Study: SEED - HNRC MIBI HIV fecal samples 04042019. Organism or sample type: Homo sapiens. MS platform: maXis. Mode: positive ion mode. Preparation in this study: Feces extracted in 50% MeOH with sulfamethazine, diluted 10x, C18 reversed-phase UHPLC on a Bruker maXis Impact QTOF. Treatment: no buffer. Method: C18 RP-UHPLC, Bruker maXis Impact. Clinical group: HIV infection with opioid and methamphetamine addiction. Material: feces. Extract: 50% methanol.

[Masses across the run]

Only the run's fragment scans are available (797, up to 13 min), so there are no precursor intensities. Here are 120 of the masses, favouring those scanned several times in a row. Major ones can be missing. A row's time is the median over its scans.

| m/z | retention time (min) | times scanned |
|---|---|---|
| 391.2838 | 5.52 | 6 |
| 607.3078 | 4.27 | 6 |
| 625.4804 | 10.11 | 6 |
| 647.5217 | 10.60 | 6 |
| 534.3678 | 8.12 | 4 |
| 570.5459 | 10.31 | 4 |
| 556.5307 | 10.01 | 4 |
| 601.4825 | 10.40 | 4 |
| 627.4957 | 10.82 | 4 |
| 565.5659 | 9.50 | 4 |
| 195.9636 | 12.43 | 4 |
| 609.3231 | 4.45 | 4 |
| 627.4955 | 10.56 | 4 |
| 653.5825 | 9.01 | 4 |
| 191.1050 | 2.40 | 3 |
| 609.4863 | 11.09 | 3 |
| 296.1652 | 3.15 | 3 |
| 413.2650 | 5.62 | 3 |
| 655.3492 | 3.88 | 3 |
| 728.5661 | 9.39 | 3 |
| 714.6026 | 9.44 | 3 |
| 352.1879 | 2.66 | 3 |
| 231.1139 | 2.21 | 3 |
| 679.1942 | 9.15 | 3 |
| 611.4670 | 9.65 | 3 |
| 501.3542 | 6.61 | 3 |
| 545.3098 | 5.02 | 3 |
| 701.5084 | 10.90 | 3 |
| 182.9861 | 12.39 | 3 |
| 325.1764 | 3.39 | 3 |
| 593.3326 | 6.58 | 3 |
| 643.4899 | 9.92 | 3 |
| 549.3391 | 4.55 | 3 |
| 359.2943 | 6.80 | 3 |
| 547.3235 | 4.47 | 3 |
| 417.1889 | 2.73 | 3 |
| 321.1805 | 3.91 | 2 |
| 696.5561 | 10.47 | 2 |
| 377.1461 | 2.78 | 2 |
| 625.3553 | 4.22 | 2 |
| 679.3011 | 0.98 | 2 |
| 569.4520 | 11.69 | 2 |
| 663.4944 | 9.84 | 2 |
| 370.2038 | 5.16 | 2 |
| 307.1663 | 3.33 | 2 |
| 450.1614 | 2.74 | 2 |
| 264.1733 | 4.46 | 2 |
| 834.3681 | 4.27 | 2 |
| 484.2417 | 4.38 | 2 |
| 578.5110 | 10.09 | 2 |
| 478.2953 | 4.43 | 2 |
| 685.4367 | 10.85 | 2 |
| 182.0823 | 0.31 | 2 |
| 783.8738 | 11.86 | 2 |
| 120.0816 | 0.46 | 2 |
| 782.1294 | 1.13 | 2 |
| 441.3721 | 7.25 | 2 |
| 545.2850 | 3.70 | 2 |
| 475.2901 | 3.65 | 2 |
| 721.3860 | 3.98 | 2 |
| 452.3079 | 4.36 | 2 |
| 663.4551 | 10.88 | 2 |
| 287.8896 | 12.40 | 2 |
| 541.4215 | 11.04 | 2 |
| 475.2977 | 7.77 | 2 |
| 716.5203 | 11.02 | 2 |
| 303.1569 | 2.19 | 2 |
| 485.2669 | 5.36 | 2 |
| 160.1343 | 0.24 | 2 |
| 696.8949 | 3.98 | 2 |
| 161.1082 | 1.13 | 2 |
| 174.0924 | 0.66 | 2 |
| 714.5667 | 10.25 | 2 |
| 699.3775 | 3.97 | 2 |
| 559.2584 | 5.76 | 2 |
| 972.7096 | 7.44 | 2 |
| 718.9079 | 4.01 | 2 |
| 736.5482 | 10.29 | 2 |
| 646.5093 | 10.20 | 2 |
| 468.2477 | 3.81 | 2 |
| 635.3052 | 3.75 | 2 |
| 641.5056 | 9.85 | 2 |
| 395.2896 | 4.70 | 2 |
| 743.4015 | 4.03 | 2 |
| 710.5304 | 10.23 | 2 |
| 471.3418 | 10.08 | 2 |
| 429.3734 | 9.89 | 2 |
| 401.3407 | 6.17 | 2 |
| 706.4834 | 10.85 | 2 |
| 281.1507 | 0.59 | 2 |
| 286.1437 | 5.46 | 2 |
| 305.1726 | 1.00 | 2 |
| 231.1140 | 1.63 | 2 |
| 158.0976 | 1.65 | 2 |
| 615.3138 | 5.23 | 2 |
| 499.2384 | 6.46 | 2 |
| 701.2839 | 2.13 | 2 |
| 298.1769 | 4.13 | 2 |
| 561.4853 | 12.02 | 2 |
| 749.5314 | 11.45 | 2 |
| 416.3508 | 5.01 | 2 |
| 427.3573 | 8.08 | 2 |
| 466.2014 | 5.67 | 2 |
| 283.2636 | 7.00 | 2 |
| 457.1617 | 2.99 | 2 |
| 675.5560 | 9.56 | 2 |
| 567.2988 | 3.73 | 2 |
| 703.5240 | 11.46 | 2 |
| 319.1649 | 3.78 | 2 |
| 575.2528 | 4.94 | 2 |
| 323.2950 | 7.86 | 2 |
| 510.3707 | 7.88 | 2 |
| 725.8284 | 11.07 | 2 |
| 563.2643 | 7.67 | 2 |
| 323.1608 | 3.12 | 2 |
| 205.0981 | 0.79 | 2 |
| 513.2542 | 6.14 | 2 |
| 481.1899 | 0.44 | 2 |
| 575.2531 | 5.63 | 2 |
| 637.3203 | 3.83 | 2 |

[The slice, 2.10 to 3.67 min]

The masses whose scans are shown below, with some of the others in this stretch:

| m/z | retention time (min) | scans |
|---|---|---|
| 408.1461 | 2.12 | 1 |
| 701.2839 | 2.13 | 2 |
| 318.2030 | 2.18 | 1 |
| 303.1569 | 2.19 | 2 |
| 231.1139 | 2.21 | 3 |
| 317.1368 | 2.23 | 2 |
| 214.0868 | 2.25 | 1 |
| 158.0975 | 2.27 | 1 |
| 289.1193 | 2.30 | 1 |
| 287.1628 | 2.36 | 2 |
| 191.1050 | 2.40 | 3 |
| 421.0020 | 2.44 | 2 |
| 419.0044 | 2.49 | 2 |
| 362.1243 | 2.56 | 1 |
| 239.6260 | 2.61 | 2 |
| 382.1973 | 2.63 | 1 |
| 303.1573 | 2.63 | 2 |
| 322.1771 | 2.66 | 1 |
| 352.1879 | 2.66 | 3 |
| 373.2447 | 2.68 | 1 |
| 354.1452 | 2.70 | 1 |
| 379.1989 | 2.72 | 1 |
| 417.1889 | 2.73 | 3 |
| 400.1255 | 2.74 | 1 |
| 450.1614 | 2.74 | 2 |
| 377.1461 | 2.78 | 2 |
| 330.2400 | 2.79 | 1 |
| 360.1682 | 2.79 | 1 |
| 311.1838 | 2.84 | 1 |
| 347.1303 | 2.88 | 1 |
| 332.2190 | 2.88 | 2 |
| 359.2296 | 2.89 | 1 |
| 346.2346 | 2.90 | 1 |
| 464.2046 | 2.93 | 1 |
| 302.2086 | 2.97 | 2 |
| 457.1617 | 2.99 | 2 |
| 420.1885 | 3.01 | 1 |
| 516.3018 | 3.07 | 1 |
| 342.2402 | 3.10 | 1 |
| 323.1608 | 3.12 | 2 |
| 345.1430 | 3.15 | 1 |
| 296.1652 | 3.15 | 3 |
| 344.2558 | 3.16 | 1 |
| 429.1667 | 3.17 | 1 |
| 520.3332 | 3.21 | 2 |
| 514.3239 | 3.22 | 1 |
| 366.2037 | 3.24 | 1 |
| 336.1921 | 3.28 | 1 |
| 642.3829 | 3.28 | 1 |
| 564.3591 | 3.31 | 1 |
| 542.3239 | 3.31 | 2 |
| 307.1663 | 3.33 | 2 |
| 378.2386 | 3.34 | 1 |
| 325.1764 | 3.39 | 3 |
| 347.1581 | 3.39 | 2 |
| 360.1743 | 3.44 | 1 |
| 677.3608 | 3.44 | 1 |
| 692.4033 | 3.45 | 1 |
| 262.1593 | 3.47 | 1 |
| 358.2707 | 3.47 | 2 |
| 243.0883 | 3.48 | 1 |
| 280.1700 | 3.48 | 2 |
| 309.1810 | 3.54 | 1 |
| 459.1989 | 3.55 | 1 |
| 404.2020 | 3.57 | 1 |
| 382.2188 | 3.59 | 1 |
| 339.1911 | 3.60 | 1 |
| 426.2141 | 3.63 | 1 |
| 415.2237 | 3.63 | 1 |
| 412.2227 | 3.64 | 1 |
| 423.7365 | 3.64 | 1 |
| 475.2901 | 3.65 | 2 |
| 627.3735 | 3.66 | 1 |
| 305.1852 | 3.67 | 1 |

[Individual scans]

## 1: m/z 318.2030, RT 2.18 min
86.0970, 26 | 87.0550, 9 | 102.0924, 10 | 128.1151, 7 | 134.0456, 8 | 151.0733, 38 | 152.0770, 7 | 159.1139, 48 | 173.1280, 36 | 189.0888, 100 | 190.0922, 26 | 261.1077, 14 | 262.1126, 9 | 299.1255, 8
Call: Likely formula C14H27N3O5 ([M+H]+, ion C14H28N3O5+). A better scan would help confirm this.

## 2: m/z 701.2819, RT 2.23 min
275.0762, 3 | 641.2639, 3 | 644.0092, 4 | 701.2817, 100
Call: Losses from the precursor: C2H4O2 to 641.2639. Likely formula C27H50O19 ([M+Na]+, ion C27H50NaO19+). This ion alone may not settle the call.

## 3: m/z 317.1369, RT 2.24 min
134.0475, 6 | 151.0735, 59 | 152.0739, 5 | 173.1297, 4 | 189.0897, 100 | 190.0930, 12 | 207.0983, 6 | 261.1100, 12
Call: Formula: undetermined. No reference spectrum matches.

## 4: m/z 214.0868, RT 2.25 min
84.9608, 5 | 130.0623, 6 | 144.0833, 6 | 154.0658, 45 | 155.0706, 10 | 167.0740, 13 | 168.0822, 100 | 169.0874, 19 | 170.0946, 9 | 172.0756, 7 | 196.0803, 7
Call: Likely formula C13H11NO2 ([M+H]+, ion C13H12NO2+).

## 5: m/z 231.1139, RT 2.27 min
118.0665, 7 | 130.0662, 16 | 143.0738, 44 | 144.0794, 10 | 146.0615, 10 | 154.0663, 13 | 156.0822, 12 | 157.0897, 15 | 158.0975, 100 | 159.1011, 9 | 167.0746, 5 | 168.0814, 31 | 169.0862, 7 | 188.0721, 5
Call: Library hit: Tetrahydroharman-3-carboxylic acid; C13H14N2O2; [M+H]+; CC1NC(C(=O)O)Cc2c1[nH]c1ccccc21.

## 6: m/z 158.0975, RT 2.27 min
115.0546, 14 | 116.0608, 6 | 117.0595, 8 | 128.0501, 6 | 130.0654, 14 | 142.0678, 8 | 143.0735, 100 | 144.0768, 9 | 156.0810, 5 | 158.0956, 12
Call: Ion formula C11H12N+; adduct and structure open. May be an in-source fragment.

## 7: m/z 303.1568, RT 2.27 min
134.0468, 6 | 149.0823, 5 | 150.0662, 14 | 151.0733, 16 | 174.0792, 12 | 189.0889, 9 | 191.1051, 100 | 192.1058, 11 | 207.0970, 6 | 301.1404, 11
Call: Likely formula C14H18N6O2 ([M+H]+, ion C14H19N6O2+).

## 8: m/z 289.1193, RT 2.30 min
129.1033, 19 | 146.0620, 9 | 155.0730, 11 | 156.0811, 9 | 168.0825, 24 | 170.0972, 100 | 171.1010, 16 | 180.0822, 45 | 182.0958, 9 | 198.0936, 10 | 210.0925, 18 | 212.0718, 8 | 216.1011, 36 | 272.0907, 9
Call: Likely formula C15H16N2O4 ([M+H]+, ion C15H17N2O4+).
Possible structures for C15H16N2O4 [M+H]+ (probability): 0.49 O=C(O)CCC1NC(C(=O)O)Cc2c1[nH]c1ccccc21 | 0.09 O=C(O)CCC1(C(=O)O)NCCc2c1[nH]c1ccccc21 | 0.42 other

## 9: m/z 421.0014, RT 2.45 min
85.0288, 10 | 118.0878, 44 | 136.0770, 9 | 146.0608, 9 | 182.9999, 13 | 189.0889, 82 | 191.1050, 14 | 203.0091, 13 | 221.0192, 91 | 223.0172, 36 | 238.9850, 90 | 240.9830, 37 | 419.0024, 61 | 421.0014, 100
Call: Small ions: 118.0878 C5H12NO2+. Formula: undetermined. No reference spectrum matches.

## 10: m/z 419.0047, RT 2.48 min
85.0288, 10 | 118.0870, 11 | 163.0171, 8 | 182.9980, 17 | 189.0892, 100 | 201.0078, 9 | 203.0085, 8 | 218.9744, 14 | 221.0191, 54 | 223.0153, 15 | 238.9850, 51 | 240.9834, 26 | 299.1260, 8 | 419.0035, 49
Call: Likely formula C12H19Cl3O8 ([M+Na]+, ion C12H19Cl3NaO8+).
Possible structures for C12H19Cl3O8 [M+Na]+ (probability): 0.11 OCC1OC(CCl)(OC2OC(CCl)C(Cl)C(O)C2O)C(O)C1O | 0.09 Sucralose, OCC1OC(OC2(CCl)OC(CCl)C(O)C2O)C(O)C(O)C1Cl | 0.08 OCC1(OC2OC(CCl)C(Cl)C(O)C2O)OC(CCl)C(O)C1O | 0.03 OC1C(CCl)OC(OC2(CCl)OC(CCl)C(O)C2O)C(O)C1O | 0.69 other

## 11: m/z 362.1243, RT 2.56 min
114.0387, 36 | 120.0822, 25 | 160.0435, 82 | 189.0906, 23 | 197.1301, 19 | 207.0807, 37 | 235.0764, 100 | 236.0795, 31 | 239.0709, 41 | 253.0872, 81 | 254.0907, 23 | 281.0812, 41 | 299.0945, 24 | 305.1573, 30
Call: Tentative composition C18H20NO7+.

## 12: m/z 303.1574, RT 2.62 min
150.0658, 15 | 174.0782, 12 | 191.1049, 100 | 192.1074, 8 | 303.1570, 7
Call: Likely formula C14H18N6O2 ([M+H]+, ion C14H19N6O2+).

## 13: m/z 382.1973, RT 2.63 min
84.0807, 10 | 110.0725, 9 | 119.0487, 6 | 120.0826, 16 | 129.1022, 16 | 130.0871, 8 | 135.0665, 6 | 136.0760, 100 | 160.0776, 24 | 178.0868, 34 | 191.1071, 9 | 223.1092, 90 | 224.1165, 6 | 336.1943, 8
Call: Likely formula C18H27N3O6 ([M+H]+, ion C18H28N3O6+).
Possible structures for C18H27N3O6 [M+H]+ (probability): 0.08 Ser-Tyr-Leu, CC(C)CC(NC(=O)C(Cc1ccc(O)cc1)NC(=O)C(N)CO)C(=O)O | 0.07 Ser-Tyr-Ile, CCC(C)C(NC(=O)C(Cc1ccc(O)cc1)NC(=O)C(N)CO)C(=O)O | 0.03 Tyr-Ser-Leu, CC(C)CC(NC(=O)C(CO)NC(=O)C(N)Cc1ccc(O)cc1)C(=O)O | 0.82 other

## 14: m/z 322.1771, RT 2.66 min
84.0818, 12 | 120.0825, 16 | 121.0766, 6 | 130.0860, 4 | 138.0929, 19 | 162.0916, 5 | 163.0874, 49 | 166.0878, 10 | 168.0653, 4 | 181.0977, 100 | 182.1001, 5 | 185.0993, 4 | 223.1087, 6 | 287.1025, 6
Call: Tentative composition C16H24N3O4+. A better scan would help confirm this.

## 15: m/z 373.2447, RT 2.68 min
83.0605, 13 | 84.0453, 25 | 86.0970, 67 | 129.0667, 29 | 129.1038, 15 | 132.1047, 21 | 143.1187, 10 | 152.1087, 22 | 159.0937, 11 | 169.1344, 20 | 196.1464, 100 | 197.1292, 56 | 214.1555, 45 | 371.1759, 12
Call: Likely formula C17H32N4O5 ([M+H]+, ion C17H33N4O5+).
Possible structures for C17H32N4O5 [M+H]+ (probability): 0.13 Gln-Ile-Leu, CCC(C)C(NC(=O)C(N)CCC(N)=O)C(=O)NC(CC(C)C)C(=O)O | 0.12 Gln-Leu-Leu, CC(C)CC(NC(=O)C(CC(C)C)NC(=O)C(N)CCC(N)=O)C(=O)O | 0.08 Gln-Leu-Ile, CCC(C)C(NC(=O)C(CC(C)C)NC(=O)C(N)CCC(N)=O)C(=O)O | 0.06 Gln-Ile-Ile, CCC(C)C(NC(=O)C(NC(=O)C(N)CCC(N)=O)C(C)CC)C(=O)O | 0.61 other

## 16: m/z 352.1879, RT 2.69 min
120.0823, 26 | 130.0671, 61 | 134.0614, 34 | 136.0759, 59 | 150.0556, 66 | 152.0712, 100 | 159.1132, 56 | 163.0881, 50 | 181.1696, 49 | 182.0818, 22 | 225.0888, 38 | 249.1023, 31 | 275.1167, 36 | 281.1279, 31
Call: Likely formula C17H25N3O5 ([M+H]+, ion C17H26N3O5+).
Possible structures for C17H25N3O5 [M+H]+ (probability): 0.15 Val-Ser-Phe, CC(C)C(N)C(=O)NC(CO)C(=O)NC(Cc1ccccc1)C(=O)O | 0.06 Ser-Val-Phe, CC(C)C(NC(=O)C(N)CO)C(=O)NC(Cc1ccccc1)C(=O)O | 0.79 other

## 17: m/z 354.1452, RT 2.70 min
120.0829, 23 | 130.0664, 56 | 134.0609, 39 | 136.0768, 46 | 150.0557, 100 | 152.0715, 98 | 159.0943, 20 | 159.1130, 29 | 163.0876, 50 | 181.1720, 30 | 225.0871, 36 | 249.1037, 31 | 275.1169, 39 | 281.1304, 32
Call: Likely formula C19H19N3O4 ([M+H]+, ion C19H20N3O4+).
Possible structures for C19H19N3O4 [M+H]+ (probability): 0.46 Cc1ncc(CO)c(C2NC(C(=O)O)Cc3c2[nH]c2ccccc32)c1O | 0.09 Cc1ncc(CO)c(C=NC(Cc2c[nH]c3ccccc23)C(=O)O)c1O | 0.03 O=C(O)C1=CC(=CC=NC(Cc2c[nH]c3ccccc23)C(=O)O)CCN1 | 0.42 other

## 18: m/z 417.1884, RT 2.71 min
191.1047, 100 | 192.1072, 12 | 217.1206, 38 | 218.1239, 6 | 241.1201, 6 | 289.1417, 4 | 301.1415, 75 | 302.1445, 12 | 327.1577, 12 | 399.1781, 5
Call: Ranked ion formulas (unconfirmed): C19H33N2O4S2+, score 0.08. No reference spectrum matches.

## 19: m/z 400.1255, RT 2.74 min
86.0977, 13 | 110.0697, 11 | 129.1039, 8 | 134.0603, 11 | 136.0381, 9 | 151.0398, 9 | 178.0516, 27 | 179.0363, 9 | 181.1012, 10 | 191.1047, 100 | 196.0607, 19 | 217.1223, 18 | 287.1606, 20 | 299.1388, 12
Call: Small ions: 86.0977 C5H12N+. Formula: undetermined. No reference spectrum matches.

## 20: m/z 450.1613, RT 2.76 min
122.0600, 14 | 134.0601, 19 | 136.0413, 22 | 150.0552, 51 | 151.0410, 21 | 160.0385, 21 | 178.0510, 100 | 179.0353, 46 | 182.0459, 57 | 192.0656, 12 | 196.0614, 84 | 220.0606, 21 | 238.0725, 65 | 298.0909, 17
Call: Ranked ion formulas (unconfirmed): C18H28NO12+, score 0.49. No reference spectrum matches.

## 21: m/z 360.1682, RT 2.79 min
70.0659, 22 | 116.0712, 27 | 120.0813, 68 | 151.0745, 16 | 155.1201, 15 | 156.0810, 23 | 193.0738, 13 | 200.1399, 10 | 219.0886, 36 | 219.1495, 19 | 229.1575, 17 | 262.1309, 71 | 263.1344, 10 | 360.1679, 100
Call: Losses from the precursor: C2H8NO4P to 219.1495. Small ions: 155.1201 C8H15N2O+, 116.0712 C5H10NO2+, 70.0659 C4H8N+. Commonly read as 70.0659 (proline immonium), though other structures fit. Formula: undetermined. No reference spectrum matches.

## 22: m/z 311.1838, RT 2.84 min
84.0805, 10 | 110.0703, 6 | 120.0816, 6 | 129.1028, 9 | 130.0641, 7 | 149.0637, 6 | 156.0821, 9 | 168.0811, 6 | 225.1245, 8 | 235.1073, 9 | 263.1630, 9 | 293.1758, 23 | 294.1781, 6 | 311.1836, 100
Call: Losses from the precursor: H2O to 293.1758. Small ions: 120.0816 C8H10N+, 84.0805 C5H10N+. Commonly read as 120.0816 (phenylalanine immonium), 84.0805 (lysine or pipecolate immonium), though other structures fit. Formula: undetermined. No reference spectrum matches.

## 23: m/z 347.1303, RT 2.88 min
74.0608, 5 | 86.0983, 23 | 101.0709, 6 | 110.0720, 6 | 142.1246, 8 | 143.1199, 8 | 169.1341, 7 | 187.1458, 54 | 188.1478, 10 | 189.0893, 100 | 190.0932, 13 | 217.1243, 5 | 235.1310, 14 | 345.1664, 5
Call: Small ions: 143.1199 C7H15N2O+, 142.1246 C8H16NO+, 101.0709 C4H9N2O+, 86.0983 C5H12N+, 74.0608 C3H8NO+. Commonly read as 86.0983 (leucine or isoleucine immonium), though other structures fit. Formula: undetermined. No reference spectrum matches.

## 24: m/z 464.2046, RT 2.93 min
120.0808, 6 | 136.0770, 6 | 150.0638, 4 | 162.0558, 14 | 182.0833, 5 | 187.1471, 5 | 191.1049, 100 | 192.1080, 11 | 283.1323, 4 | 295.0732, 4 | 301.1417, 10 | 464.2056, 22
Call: Formula: undetermined. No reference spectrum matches.

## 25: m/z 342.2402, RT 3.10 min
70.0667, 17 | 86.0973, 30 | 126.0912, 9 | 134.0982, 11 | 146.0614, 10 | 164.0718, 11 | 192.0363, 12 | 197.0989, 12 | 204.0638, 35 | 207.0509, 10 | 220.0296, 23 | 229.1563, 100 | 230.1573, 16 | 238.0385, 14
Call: [M+H]+ of C17H31N3O4; a weak lead is diprotin A, CCC(C)C(N)C(=O)N1CCCC1C(=O)NC(C(=O)O)C(C)CC or something close to it.
Possible structures for C17H31N3O4 [M+H]+ (probability): 0.37 diprotin A, CCC(C)C(N)C(=O)N1CCCC1C(=O)NC(C(=O)O)C(C)CC | 0.07 Ile-Pro-Leu, CCC(C)C(N)C(=O)N1CCCC1C(=O)NC(CC(C)C)C(=O)O | 0.05 Leu-Pro-Ile, CCC(C)C(NC(=O)C1CCCN1C(=O)C(N)CC(C)C)C(=O)O | 0.05 Ile-Ile-Pro, CCC(C)C(N)C(=O)NC(C(=O)N1CCCC1C(=O)O)C(C)CC | 0.03 Ile-Leu-Pro, CCC(C)C(N)C(=O)NC(CC(C)C)C(=O)N1CCCC1C(=O)O | 0.43 other

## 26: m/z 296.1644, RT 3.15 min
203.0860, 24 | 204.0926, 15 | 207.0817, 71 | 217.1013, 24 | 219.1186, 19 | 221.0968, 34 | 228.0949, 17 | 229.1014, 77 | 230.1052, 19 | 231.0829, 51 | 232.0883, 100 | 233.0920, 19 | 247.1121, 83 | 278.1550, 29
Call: Likely formula C19H21NO2 ([M+H]+, ion C19H22NO2+).

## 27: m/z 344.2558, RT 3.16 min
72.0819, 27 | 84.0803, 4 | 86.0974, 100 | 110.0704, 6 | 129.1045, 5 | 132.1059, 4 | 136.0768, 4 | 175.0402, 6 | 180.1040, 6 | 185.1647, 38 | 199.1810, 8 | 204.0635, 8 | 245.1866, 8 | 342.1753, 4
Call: Likely formula C17H33N3O4 ([M+H]+, ion C17H34N3O4+).

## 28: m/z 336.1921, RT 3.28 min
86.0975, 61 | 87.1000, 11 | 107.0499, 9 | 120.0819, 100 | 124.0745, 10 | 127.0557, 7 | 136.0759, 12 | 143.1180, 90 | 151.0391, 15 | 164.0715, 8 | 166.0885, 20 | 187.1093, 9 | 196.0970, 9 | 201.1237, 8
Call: Likely formula C17H25N3O4 ([M+H]+, ion C17H26N3O4+).

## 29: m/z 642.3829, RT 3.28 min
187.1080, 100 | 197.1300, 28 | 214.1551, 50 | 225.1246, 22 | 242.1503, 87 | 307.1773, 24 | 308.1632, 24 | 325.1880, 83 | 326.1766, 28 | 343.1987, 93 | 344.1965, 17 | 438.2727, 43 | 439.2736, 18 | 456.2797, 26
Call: Likely formula C29H51N7O9 ([M+H]+, ion C29H52N7O9+).

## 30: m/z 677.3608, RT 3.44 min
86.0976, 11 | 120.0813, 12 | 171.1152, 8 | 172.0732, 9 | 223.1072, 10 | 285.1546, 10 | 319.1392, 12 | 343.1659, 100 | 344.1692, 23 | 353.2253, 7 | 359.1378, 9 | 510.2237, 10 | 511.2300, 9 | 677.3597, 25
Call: Small ions: 86.0976 C5H12N+. Ranked ion formulas (unconfirmed): C30H53N4O13+, score 0.26; C35H53N2O11+, score 0.12. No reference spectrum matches.

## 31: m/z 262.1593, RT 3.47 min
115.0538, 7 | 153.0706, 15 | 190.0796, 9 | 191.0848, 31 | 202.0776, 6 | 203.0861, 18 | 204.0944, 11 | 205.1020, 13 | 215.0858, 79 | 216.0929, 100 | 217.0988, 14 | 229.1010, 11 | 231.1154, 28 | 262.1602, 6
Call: Ion formula C19H20N+; adduct and structure open.

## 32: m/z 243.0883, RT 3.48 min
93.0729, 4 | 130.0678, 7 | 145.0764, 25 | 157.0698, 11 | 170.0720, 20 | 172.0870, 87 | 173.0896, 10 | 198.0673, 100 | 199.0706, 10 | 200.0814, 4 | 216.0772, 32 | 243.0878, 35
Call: [M+H]+ of lumichrome (C12H10N4O2); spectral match. n1c(O)nc(O)c2nc3cc(C)c(C)cc3nc12 Regioisomers cannot be ruled out by MS2.

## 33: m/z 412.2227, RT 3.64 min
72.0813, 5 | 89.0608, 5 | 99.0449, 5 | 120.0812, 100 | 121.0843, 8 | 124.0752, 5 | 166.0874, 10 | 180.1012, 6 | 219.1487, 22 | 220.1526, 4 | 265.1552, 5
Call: Likely formula C23H29N3O4 ([M+H]+, ion C23H30N3O4+).
Possible structures for C23H29N3O4 [M+H]+ (probability): 0.22 Val-Phe-Phe, CC(C)C(N)C(=O)NC(Cc1ccccc1)C(=O)NC(Cc1ccccc1)C(=O)O | 0.07 Phe-Val-Phe, CC(C)C(NC(=O)C(N)Cc1ccccc1)C(=O)NC(Cc1ccccc1)C(=O)O | 0.71 other

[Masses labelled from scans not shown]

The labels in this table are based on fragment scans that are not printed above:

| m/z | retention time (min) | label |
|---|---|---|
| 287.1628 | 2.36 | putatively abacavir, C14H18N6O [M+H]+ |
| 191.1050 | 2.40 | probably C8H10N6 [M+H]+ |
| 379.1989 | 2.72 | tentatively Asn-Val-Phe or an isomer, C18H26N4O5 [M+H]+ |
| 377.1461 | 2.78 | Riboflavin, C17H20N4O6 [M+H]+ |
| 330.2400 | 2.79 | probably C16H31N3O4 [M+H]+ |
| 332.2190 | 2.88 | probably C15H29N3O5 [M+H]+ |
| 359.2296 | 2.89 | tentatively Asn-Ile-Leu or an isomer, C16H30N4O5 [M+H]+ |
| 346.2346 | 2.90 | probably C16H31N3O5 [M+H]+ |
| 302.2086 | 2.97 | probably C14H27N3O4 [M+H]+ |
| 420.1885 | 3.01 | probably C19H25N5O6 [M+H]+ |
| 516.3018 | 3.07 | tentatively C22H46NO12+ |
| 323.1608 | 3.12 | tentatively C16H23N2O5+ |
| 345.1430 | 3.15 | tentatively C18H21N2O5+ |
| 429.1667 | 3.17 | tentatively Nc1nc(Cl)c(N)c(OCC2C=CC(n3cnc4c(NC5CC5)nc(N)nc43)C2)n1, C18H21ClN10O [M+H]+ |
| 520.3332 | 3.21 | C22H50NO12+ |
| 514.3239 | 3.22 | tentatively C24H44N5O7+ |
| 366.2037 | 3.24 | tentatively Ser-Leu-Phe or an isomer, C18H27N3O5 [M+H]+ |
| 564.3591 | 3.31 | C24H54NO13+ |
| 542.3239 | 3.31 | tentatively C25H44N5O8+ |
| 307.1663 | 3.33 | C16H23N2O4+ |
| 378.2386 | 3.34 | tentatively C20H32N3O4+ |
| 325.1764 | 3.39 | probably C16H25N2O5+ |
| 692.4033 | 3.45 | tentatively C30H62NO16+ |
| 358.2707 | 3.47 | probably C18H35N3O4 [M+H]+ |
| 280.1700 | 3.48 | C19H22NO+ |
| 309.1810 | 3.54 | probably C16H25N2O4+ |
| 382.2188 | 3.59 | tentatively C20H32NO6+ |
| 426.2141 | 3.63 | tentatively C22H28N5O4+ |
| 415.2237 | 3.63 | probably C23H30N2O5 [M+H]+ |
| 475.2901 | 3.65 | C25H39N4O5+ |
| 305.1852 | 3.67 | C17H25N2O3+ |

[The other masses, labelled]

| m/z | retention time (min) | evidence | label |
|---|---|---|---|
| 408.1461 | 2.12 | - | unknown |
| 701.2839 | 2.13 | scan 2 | probably C27H50O19 [M+Na]+ |
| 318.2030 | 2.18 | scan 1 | probably C14H27N3O5 [M+H]+ |
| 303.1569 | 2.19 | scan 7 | probably C14H18N6O2 [M+H]+ |
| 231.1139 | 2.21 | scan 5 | putatively Tetrahydroharman-3-carboxylic acid, C13H14N2O2 [M+H]+ |
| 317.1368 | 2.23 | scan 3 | unknown |
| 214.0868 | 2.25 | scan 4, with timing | probably [M+H-NH3]+ of the molecule that gives 231.1139 (putatively Tetrahydroharman-3-carboxylic acid) |
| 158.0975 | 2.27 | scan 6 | C11H12N+ |
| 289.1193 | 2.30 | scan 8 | probably C15H16N2O4 [M+H]+ |
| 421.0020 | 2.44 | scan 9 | unknown |
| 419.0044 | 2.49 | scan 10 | probably C12H19Cl3O8 [M+Na]+ |
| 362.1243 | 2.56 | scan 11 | tentatively C18H20NO7+ |
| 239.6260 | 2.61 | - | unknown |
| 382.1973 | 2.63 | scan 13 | probably C18H27N3O6 [M+H]+ |
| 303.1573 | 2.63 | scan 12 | probably C14H18N6O2 [M+H]+ |
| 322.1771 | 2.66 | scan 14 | tentatively C16H24N3O4+ |
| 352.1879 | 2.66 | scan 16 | probably C17H25N3O5 [M+H]+ |
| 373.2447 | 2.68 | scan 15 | probably C17H32N4O5 [M+H]+ |
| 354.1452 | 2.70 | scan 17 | probably C19H19N3O4 [M+H]+ |
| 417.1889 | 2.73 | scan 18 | unknown |
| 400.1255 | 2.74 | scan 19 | unknown |
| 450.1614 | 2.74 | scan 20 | unknown |
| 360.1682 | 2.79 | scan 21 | unknown |
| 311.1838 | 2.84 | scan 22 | unknown |
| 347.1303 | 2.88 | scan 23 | unknown |
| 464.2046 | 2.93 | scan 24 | unknown |
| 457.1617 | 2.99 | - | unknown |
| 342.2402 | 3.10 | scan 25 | tentatively diprotin A or an isomer, C17H31N3O4 [M+H]+ |
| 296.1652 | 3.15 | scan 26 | probably C19H21NO2 [M+H]+ |
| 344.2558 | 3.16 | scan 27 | probably C17H33N3O4 [M+H]+ |
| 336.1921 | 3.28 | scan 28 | probably C17H25N3O4 [M+H]+ |
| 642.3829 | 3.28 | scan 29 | probably C29H51N7O9 [M+H]+ |
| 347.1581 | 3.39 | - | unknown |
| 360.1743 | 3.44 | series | likely an ethoxylated polymer, one of a series with steps of C2H4O |
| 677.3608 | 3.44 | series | likely an ethoxylated polymer, one of a series with steps of C2H4O |
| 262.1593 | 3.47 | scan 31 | C19H20N+ |
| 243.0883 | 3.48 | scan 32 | putatively lumichrome, C12H10N4O2 [M+H]+ |
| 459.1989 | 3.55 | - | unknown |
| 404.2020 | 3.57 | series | likely an ethoxylated polymer, one of a series with steps of C2H4O |
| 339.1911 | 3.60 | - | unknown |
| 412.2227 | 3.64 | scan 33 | probably C23H29N3O4 [M+H]+ |
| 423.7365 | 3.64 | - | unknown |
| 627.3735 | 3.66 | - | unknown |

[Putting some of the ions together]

- At 2.21 min, 2 masses probably come from one molecule, putatively Tetrahydroharman-3-carboxylic acid (C13H14N2O2): 231.1139 [M+H]+ and 214.0868 [M+H-NH3]+.